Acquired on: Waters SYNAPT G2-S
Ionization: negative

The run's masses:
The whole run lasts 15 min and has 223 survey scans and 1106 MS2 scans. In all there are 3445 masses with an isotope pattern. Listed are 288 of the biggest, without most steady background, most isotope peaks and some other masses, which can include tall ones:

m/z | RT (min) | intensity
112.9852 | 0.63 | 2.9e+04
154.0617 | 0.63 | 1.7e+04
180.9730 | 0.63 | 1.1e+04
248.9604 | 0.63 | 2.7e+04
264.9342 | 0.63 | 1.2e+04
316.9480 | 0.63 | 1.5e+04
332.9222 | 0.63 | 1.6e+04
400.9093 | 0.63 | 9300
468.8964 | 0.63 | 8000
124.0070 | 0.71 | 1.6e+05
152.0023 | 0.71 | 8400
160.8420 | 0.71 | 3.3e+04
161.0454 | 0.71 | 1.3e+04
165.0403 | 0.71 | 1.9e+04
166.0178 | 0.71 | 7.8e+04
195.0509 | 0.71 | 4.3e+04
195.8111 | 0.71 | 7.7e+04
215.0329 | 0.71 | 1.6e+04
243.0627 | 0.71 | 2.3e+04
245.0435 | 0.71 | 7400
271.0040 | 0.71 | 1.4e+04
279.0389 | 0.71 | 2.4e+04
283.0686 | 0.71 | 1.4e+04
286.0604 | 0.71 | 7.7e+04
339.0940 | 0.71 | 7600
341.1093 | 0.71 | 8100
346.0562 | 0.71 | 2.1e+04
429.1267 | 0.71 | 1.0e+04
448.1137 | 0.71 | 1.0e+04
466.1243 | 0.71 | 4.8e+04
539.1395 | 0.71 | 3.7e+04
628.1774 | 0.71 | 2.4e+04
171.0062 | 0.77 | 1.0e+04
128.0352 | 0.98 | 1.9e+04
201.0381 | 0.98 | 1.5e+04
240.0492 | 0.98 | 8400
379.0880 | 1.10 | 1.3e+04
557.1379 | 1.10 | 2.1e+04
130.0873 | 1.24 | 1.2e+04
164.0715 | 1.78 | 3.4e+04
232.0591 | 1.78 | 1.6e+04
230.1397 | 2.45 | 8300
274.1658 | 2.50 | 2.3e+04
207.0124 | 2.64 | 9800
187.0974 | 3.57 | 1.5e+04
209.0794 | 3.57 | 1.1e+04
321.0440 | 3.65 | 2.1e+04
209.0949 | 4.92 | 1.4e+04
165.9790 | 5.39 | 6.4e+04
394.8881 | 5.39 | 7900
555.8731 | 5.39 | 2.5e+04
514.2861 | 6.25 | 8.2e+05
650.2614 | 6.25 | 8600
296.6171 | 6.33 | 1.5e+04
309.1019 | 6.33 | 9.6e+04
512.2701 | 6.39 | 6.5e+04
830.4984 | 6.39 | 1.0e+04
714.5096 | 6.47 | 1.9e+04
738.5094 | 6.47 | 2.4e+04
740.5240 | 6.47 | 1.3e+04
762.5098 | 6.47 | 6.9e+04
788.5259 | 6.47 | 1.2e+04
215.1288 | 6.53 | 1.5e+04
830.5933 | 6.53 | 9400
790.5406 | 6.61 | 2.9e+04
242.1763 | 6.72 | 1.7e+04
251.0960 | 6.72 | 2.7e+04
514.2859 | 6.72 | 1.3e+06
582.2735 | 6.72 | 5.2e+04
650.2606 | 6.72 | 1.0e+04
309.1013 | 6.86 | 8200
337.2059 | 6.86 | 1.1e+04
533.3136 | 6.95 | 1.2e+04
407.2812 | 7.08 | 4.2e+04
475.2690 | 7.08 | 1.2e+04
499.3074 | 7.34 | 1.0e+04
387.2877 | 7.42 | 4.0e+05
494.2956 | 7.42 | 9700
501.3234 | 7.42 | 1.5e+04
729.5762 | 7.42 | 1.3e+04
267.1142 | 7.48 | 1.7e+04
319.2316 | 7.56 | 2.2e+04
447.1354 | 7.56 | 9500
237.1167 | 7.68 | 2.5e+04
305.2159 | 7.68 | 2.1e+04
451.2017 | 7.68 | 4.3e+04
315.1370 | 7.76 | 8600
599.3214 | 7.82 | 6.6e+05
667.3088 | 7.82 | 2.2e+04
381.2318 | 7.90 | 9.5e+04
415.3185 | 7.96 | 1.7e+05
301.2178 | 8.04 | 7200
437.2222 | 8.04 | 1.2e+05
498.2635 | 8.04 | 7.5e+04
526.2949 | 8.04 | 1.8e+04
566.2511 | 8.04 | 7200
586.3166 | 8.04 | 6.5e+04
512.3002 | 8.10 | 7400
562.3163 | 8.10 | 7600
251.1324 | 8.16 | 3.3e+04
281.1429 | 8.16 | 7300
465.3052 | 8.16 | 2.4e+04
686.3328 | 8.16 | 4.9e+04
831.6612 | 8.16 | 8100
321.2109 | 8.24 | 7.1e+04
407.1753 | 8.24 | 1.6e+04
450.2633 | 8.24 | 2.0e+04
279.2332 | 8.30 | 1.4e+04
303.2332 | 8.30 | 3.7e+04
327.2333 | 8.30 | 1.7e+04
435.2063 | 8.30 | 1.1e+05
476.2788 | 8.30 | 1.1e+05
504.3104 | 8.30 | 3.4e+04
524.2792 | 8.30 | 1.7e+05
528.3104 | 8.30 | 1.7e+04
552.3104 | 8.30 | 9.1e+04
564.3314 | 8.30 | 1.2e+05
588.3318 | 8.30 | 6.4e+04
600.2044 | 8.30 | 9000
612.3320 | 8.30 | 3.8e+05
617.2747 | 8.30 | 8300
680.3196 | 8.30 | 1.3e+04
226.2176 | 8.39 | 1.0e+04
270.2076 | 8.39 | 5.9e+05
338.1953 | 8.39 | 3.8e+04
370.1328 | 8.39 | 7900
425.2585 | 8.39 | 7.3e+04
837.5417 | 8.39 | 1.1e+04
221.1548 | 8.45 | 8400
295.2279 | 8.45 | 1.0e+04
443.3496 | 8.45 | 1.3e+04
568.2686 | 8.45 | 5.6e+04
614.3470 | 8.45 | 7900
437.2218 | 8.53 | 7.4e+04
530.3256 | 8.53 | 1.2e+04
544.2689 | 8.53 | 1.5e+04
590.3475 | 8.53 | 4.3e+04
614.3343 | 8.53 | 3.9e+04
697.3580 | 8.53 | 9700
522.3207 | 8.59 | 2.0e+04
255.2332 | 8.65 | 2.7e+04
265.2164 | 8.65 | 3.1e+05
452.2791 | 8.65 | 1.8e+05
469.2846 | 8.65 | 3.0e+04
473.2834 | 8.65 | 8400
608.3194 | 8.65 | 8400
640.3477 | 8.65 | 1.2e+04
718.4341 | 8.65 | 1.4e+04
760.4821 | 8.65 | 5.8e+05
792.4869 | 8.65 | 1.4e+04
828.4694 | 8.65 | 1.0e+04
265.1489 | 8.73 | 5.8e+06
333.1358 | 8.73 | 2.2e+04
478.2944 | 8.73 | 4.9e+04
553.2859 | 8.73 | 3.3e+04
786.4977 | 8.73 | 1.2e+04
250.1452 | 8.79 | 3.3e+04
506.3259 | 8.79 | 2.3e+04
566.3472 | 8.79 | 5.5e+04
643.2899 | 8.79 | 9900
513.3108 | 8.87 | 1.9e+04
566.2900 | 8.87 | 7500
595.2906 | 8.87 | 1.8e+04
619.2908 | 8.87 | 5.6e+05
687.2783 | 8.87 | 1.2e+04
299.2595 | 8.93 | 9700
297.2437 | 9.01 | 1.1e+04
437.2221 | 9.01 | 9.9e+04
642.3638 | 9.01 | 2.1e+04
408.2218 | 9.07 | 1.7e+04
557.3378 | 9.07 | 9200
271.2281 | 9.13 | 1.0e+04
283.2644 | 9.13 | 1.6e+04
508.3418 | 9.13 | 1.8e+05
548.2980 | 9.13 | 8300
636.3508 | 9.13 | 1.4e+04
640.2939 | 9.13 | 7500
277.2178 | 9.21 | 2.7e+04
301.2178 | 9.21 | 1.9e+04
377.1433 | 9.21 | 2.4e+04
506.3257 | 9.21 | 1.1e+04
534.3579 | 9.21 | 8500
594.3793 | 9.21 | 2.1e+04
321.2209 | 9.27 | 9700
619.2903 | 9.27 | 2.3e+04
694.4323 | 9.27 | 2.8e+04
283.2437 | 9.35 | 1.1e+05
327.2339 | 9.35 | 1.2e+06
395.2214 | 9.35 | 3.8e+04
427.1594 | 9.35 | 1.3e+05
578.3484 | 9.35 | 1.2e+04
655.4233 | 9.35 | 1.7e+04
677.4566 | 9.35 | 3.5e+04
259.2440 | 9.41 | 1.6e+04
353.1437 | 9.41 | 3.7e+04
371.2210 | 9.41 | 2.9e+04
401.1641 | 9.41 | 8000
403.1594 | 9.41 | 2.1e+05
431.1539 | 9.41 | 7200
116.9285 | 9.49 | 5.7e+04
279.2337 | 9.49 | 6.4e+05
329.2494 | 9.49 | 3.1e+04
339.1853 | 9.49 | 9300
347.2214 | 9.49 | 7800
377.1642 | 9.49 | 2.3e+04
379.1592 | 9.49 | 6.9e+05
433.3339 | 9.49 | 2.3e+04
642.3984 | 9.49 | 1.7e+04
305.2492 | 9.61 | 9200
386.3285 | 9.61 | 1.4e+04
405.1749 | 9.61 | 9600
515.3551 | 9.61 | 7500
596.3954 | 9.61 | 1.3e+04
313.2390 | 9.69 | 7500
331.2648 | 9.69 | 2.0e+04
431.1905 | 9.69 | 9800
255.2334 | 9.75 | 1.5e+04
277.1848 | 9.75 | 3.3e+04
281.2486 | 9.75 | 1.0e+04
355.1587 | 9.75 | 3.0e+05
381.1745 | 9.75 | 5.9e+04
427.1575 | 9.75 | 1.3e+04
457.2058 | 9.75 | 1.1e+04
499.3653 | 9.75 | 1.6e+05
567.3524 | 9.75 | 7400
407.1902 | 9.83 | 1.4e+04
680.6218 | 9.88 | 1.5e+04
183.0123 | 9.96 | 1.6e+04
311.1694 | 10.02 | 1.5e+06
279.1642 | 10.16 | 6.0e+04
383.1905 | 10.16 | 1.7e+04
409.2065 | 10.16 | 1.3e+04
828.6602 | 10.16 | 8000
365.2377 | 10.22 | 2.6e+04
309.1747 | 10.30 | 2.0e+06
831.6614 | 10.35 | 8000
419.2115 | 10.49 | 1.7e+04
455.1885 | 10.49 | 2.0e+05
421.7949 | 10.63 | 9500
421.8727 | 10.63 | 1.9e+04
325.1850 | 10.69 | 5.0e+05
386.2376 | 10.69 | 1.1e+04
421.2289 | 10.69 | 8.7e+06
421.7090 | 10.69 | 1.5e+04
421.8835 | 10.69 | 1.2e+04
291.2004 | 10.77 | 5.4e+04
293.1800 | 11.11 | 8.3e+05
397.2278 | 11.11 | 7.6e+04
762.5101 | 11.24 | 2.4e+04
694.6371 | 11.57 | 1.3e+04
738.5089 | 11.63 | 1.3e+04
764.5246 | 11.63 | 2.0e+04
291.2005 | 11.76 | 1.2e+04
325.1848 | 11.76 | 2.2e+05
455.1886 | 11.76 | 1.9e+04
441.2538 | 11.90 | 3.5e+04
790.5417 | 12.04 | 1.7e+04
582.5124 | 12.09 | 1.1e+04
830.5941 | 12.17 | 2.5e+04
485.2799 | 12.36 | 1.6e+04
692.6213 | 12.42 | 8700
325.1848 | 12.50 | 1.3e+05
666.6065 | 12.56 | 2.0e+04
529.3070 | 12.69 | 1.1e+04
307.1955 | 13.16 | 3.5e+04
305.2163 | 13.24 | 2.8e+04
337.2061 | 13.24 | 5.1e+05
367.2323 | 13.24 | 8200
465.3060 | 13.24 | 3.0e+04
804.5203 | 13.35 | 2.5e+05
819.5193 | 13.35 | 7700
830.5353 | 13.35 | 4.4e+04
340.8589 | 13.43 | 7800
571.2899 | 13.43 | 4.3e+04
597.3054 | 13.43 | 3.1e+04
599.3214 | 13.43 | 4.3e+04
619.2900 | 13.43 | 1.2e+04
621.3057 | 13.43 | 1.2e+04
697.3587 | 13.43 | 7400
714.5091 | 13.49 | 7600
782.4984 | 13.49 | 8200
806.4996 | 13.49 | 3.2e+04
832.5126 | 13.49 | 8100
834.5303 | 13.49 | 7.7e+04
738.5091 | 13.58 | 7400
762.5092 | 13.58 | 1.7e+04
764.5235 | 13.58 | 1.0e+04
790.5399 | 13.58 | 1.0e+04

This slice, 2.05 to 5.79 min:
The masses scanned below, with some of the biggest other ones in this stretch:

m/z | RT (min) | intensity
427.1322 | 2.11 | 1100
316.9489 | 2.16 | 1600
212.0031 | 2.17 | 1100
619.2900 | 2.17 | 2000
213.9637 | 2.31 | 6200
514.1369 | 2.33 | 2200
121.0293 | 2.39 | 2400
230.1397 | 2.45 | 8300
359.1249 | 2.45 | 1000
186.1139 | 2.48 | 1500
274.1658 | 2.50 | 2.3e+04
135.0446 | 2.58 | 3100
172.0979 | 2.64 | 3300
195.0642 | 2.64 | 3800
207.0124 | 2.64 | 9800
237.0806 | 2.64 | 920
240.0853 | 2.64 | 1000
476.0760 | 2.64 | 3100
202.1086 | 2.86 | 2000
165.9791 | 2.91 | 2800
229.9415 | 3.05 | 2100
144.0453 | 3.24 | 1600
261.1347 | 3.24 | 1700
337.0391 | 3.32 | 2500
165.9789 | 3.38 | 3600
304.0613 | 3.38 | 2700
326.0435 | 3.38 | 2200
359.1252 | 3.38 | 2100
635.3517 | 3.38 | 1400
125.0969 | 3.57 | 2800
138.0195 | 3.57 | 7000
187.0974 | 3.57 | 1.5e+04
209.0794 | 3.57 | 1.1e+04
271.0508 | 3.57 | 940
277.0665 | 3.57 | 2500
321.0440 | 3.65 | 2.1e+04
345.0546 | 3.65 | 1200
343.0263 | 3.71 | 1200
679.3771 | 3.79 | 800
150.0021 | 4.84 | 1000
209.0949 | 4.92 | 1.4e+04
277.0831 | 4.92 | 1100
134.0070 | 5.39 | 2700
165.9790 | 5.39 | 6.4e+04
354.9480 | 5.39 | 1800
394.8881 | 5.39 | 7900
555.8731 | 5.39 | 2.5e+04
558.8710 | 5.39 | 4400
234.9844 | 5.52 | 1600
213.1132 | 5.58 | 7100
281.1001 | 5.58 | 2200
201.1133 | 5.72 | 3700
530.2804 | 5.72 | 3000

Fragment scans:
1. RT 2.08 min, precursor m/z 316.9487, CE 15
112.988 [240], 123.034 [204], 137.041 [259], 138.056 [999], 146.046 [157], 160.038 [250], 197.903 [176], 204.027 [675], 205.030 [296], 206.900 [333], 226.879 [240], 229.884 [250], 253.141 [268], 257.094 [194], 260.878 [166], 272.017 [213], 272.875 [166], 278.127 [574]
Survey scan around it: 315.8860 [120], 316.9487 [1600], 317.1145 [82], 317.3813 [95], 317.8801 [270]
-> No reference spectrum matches. No confident formula.

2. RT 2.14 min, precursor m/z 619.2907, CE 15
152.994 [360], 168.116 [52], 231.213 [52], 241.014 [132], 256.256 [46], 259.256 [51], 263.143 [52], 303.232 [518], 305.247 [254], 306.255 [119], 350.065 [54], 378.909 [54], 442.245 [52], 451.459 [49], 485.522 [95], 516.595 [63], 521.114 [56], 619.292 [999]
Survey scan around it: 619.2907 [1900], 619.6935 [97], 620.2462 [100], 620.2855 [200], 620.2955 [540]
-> LPI 20:4, C29H49O12P, [M-H]-; lysophosphatidylinositol by its class-specific fragments.
Assigned peaks: 231.213: C17H27- | 263.143: C12H24O4P- | 619.292: C29H48O12P- precursor

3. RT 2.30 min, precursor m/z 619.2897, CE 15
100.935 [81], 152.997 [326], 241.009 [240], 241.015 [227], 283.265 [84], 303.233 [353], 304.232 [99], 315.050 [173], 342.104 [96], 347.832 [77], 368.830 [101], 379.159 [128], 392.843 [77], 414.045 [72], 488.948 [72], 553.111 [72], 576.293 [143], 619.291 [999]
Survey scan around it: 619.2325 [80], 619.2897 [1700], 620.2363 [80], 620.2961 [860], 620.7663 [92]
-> A weak lead: LPI 20:4, C29H49O12P, [M-H]-.

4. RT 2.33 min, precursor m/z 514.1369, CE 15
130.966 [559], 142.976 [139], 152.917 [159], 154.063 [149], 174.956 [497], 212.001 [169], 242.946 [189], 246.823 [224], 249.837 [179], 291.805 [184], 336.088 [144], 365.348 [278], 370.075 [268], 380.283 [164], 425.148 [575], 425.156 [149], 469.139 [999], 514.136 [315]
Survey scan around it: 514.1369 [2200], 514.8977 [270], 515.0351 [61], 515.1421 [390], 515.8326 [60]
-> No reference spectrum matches. Ranked ion formulas (unconfirmed): C17H30N3O11P2- 0.44.

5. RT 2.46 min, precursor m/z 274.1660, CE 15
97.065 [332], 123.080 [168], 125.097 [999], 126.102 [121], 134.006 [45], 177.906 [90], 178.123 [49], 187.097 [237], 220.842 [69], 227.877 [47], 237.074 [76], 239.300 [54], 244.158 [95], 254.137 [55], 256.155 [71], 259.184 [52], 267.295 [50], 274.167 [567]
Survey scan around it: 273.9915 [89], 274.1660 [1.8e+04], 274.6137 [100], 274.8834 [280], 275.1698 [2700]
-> Best ion formula, uncertain: C13H24NO5-.
Chance of each structure for C13H25NO5 [M-H]-: 9-[2-(2-aminoethoxy)ethoxy]-9-oxononanoic acid, NCCOCCOC(=O)CCCCCCCC(=O)O, p=0.14 | O=C(O)CCCCCCCC(=O)N(CCO)CCO (in silico), p=0.04 | not listed, p=0.82
Assigned peaks: 97.065: C6H9O- | 125.097: C8H13O- | 256.155: C13H22NO4- | 274.167: C13H24NO5- precursor

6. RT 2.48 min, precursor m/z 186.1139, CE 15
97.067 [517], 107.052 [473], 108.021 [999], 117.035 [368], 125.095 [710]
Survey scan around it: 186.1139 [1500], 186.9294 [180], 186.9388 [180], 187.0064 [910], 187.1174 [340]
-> Likely formula C9H17NO3 ([M-H]-, ion C9H16NO3-). Some main peaks are unassigned, so the spectrum may be mixed.

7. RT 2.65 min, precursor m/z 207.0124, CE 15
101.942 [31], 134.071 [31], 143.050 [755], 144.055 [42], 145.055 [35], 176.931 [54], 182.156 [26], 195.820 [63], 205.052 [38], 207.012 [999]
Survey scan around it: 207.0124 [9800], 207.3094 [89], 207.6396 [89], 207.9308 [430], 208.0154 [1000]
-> Likely formula C10H8O3S ([M-H]-, ion C10H7O3S-). Class: Naphthalenes.
Chance of each structure for C10H8O3S [M-H]-: 2-Naphthalenesulfonic acid, O=S(=O)(O)c1ccc2ccccc2c1, p=0.33 | 1-naphthalenesulfonate, O=S(=O)(O)c1cccc2ccccc12, p=0.14 | not listed, p=0.53
Assigned peaks: 143.050: C10H7O- | 207.012: C10H7O3S- precursor

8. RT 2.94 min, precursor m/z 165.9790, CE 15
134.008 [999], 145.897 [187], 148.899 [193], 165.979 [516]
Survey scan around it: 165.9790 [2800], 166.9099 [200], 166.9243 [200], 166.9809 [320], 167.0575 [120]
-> [M-H]- of C7H5NS2; best candidate, uncertain: 2-Mercaptobenzothiazole, Sc1nc2ccccc2s1.
Chance of each structure for C7H5NS2 [M-H]-: 2-Mercaptobenzothiazole, Sc1nc2ccccc2s1, p=0.51 | not listed, p=0.49
Assigned peaks: 134.008: C7H4NS- | 165.979: C7H4NS2- precursor

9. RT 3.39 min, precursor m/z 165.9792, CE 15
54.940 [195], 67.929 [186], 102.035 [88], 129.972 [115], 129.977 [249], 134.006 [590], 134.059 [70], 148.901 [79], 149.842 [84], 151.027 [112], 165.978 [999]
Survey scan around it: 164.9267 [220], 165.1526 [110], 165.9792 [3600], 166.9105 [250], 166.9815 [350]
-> Ion formula C7H4NS2-; adduct and structure open.

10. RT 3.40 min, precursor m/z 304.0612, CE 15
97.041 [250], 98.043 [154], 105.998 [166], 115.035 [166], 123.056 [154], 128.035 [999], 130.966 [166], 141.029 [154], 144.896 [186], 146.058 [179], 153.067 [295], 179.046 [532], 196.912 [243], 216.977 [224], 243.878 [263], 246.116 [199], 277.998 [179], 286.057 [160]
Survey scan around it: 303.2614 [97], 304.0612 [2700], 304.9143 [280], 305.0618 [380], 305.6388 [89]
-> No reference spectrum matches. Ranked ion formulas (unconfirmed): C10H14N3O6S- 0.36.

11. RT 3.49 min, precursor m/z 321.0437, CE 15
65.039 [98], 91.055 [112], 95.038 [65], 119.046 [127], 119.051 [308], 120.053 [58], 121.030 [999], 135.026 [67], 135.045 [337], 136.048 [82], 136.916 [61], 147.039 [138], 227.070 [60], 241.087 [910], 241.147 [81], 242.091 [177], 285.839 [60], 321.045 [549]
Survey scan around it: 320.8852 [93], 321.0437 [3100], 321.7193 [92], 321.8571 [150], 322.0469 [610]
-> Likely formula C15H14O6S ([M-H]-, ion C15H13O6S-).
Chance of each structure for C15H14O6S [M-H]-: O=S(=O)(O)Oc1ccc(C2COc3cc(O)ccc3C2)cc1, p=0.13 | O=S(=O)(O)Oc1ccc2c(c1)OC(c1ccc(O)cc1)CC2 (in silico), p=0.05 | O=S(=O)(O)Oc1ccc(C2CCc3ccc(O)cc3O2)cc1 (in silico), p=0.04 | not listed, p=0.78
Assigned peaks: 65.039: C5H5- | 91.055: C7H7- | 119.051: C8H7O- | 121.030: C7H5O2- | 135.045: C8H7O2- | 241.087: C15H13O3- | 321.045: C15H13O6S- precursor

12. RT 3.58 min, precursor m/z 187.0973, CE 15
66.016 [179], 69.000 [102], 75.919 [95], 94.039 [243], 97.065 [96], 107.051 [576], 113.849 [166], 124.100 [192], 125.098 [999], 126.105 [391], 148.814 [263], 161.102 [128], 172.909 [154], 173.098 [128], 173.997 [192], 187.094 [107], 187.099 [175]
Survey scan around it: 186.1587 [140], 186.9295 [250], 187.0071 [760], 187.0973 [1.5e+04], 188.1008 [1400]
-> [M-H]- of C9H16O4, probably Azelaic acid, O=C(O)CCCCCCCC(=O)O. Class: Fatty Acyls. A better scan would help confirm this.
Chance of each structure for C9H16O4 [M-H]-: Azelaic acid, O=C(O)CCCCCCCC(=O)O, p=0.85 | not listed, p=0.15
Assigned peaks: 107.051: C7H7O- | 125.098: C8H13O- | 187.099: C9H15O4- precursor

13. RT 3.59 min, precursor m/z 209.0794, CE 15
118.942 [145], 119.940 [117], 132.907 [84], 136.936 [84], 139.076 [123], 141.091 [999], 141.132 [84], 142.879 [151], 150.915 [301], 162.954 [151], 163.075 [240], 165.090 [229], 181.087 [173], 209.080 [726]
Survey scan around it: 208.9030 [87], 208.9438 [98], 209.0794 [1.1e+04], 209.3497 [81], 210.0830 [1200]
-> Elutes with scan 12, and the two masses fit one molecule, C9H16O4, as [M-H]- there and [M+Na-2H]- here. That would make the ion C9H14NaO4-.

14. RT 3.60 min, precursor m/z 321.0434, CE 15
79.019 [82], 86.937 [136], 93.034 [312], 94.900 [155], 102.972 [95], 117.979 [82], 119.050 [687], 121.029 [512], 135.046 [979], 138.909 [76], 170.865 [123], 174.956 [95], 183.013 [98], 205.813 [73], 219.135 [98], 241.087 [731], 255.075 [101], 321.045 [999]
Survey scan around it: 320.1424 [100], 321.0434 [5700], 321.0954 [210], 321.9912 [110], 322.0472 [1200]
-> Ion formula C15H13O6S-; adduct and structure open. A better scan would help confirm this.
Assigned peaks: 79.019: C5H3O- | 93.034: C6H5O- | 119.050: C8H7O- | 121.029: C7H5O2- | 135.046: C8H7O2- | 183.013: C8H7O3S- | 241.087: C15H13O3- | 321.045: C15H13O6S- precursor

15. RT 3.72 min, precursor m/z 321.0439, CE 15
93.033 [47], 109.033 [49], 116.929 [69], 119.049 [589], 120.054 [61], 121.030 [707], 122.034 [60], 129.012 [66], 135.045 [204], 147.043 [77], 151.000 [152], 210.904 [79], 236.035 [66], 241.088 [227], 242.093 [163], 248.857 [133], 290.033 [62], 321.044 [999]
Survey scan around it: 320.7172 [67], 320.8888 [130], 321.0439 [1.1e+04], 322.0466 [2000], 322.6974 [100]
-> Ion formula C15H13O6S-; adduct and structure open. A better scan would help confirm this.

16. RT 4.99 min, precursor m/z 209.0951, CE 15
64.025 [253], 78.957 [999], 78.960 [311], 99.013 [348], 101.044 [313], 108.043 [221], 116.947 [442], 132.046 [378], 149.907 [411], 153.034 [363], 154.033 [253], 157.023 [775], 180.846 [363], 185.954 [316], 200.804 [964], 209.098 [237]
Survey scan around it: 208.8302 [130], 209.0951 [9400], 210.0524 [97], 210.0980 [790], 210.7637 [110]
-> Likely formula C8H19O4P ([M-H]-, ion C8H18O4P-). Some main peaks are unassigned, so the spectrum may be mixed.

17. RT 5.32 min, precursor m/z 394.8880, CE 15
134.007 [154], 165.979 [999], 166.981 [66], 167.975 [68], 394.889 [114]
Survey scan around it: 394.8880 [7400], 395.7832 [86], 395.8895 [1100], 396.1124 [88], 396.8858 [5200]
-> Likely inorganic or metal-containing ion.

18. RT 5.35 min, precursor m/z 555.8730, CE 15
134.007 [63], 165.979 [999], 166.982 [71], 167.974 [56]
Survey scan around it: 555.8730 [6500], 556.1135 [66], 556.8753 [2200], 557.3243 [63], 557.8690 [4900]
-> Likely inorganic or metal-containing ion.

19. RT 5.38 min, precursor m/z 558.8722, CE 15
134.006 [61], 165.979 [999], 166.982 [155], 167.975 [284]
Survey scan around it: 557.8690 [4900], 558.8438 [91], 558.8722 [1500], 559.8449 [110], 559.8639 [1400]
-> Likely inorganic or metal-containing ion.

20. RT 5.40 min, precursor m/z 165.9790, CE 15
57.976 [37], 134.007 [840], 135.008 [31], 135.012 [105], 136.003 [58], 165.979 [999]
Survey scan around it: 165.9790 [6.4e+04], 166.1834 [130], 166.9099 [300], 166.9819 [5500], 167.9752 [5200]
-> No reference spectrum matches. Ranked ion formulas (unconfirmed): C7H4NS2- 0.88. If right, neutral C7H5NS2, [M-H]-. Under C7H4NS2-: assigned product ions: 134.007 C7H4NS-, 57.976 CNS-.

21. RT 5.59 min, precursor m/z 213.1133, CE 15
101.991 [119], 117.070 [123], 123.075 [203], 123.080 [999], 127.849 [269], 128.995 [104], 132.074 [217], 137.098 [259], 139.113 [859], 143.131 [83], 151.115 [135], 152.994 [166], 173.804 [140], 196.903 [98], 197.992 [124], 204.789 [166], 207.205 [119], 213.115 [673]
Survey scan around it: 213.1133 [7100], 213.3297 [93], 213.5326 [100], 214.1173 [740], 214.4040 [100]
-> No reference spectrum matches. No confident formula. Mass differences fit C2H2O3 to 139.113.

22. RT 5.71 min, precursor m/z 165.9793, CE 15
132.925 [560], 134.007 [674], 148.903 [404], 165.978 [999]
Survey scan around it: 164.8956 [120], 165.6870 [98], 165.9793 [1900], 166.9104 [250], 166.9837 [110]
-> C7H5NS2, seen as [M-H]-; assigned to 2-Mercaptobenzothiazole, Sc1nc2ccccc2s1.

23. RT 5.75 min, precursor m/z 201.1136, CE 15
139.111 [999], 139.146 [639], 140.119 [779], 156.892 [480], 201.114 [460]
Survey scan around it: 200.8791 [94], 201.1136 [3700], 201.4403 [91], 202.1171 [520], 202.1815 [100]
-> Best ion formula, uncertain: C10H17O4-. A better scan would help confirm this. Some main peaks are unassigned, so the spectrum may be mixed.

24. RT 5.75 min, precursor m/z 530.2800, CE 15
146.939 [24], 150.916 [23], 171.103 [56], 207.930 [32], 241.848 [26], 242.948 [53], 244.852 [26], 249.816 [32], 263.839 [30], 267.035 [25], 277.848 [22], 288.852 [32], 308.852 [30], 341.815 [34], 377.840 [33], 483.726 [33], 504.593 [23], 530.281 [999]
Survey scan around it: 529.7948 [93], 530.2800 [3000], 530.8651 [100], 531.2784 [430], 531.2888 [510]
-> Best ion formula, uncertain: C26H44NO8S-. A better scan would help confirm this.

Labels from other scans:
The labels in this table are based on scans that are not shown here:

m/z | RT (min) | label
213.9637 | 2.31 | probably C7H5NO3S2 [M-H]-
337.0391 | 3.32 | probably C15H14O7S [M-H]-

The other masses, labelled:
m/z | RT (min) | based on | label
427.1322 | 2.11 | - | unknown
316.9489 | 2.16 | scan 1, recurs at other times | unknown (perhaps background, or a peak's tail)
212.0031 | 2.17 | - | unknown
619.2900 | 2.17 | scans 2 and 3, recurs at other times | LPI 20:4, C29H49O12P [M-H]- (perhaps background, or a peak's tail)
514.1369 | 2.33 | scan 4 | unknown
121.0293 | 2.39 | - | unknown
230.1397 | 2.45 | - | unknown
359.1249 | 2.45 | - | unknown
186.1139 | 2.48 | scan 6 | probably C9H17NO3 [M-H]- (the spectrum may be mixed)
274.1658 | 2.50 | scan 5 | tentatively C13H24NO5-
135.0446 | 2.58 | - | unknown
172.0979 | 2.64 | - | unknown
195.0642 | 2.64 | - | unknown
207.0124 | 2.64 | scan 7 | probably C10H8O3S [M-H]-
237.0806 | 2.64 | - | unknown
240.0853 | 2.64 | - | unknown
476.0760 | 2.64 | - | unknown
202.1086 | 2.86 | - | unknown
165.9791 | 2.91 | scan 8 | tentatively 2-Mercaptobenzothiazole, C7H5NS2 [M-H]-, usually a lab contaminant
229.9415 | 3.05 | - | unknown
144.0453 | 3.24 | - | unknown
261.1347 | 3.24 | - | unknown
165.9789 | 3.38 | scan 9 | probably C7H4NS2-
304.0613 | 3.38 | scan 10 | unknown
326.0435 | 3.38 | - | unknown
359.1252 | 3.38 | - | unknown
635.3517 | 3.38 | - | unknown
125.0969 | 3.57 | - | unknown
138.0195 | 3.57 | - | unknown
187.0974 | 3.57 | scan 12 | likely Azelaic acid, C9H16O4 [M-H]-
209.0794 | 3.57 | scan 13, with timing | probably [M+Na-2H]- of the molecule that gives 187.0974 (likely Azelaic acid)
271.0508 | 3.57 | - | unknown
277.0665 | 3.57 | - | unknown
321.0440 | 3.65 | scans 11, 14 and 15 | probably C15H14O6S [M-H]-
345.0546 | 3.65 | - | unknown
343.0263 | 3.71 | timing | probably [M+Na-2H]- of the molecule that gives 321.0440 (C15H14O6S)
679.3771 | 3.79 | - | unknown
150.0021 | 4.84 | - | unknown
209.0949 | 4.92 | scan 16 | probably C8H19O4P [M-H]- (the spectrum may be mixed)
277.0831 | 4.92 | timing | probably [M-H+HCOONa]- of the molecule that gives 209.0949 (C8H19O4P)
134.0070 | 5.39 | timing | probably an in-source fragment of the molecule that gives 165.9790 (likely 2-Mercaptobenzothiazole), usually a lab contaminant
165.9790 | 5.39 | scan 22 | likely 2-Mercaptobenzothiazole, C7H5NS2 [M-H]-, usually a lab contaminant
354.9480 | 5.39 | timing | probably [2M+Na-2H]- of the molecule that gives 165.9790 (likely 2-Mercaptobenzothiazole), usually a lab contaminant
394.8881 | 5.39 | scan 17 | probably an inorganic or metal-containing ion
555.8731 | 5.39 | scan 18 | probably an inorganic or metal-containing ion
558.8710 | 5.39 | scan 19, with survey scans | probably an isotope peak of 555.8731
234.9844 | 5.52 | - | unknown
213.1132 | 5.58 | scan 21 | unknown
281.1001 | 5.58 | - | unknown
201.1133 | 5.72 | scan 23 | tentatively C10H17O4- (the spectrum may be mixed)
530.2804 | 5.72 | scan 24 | tentatively C26H44NO8S-

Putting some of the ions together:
- At 3.57 min, 2 masses probably come from one molecule, likely Azelaic acid (C9H16O4): 187.0974 [M-H]- and 209.0794 [M+Na-2H]-.
- At 3.65 min, 2 masses probably come from one molecule, C15H14O6S: 321.0440 [M-H]- and 343.0263 [M+Na-2H]-.
- At 4.92 min, 2 masses probably come from one molecule, C8H19O4P: 209.0949 [M-H]- and 277.0831 [M-H+HCOONa]-.
- At 5.39 min, 3 masses probably come from one molecule, likely 2-Mercaptobenzothiazole (C7H5NS2), usually a lab contaminant: 165.9790 [M-H]-, 354.9480 [2M+Na-2H]- and 134.0070 fragment.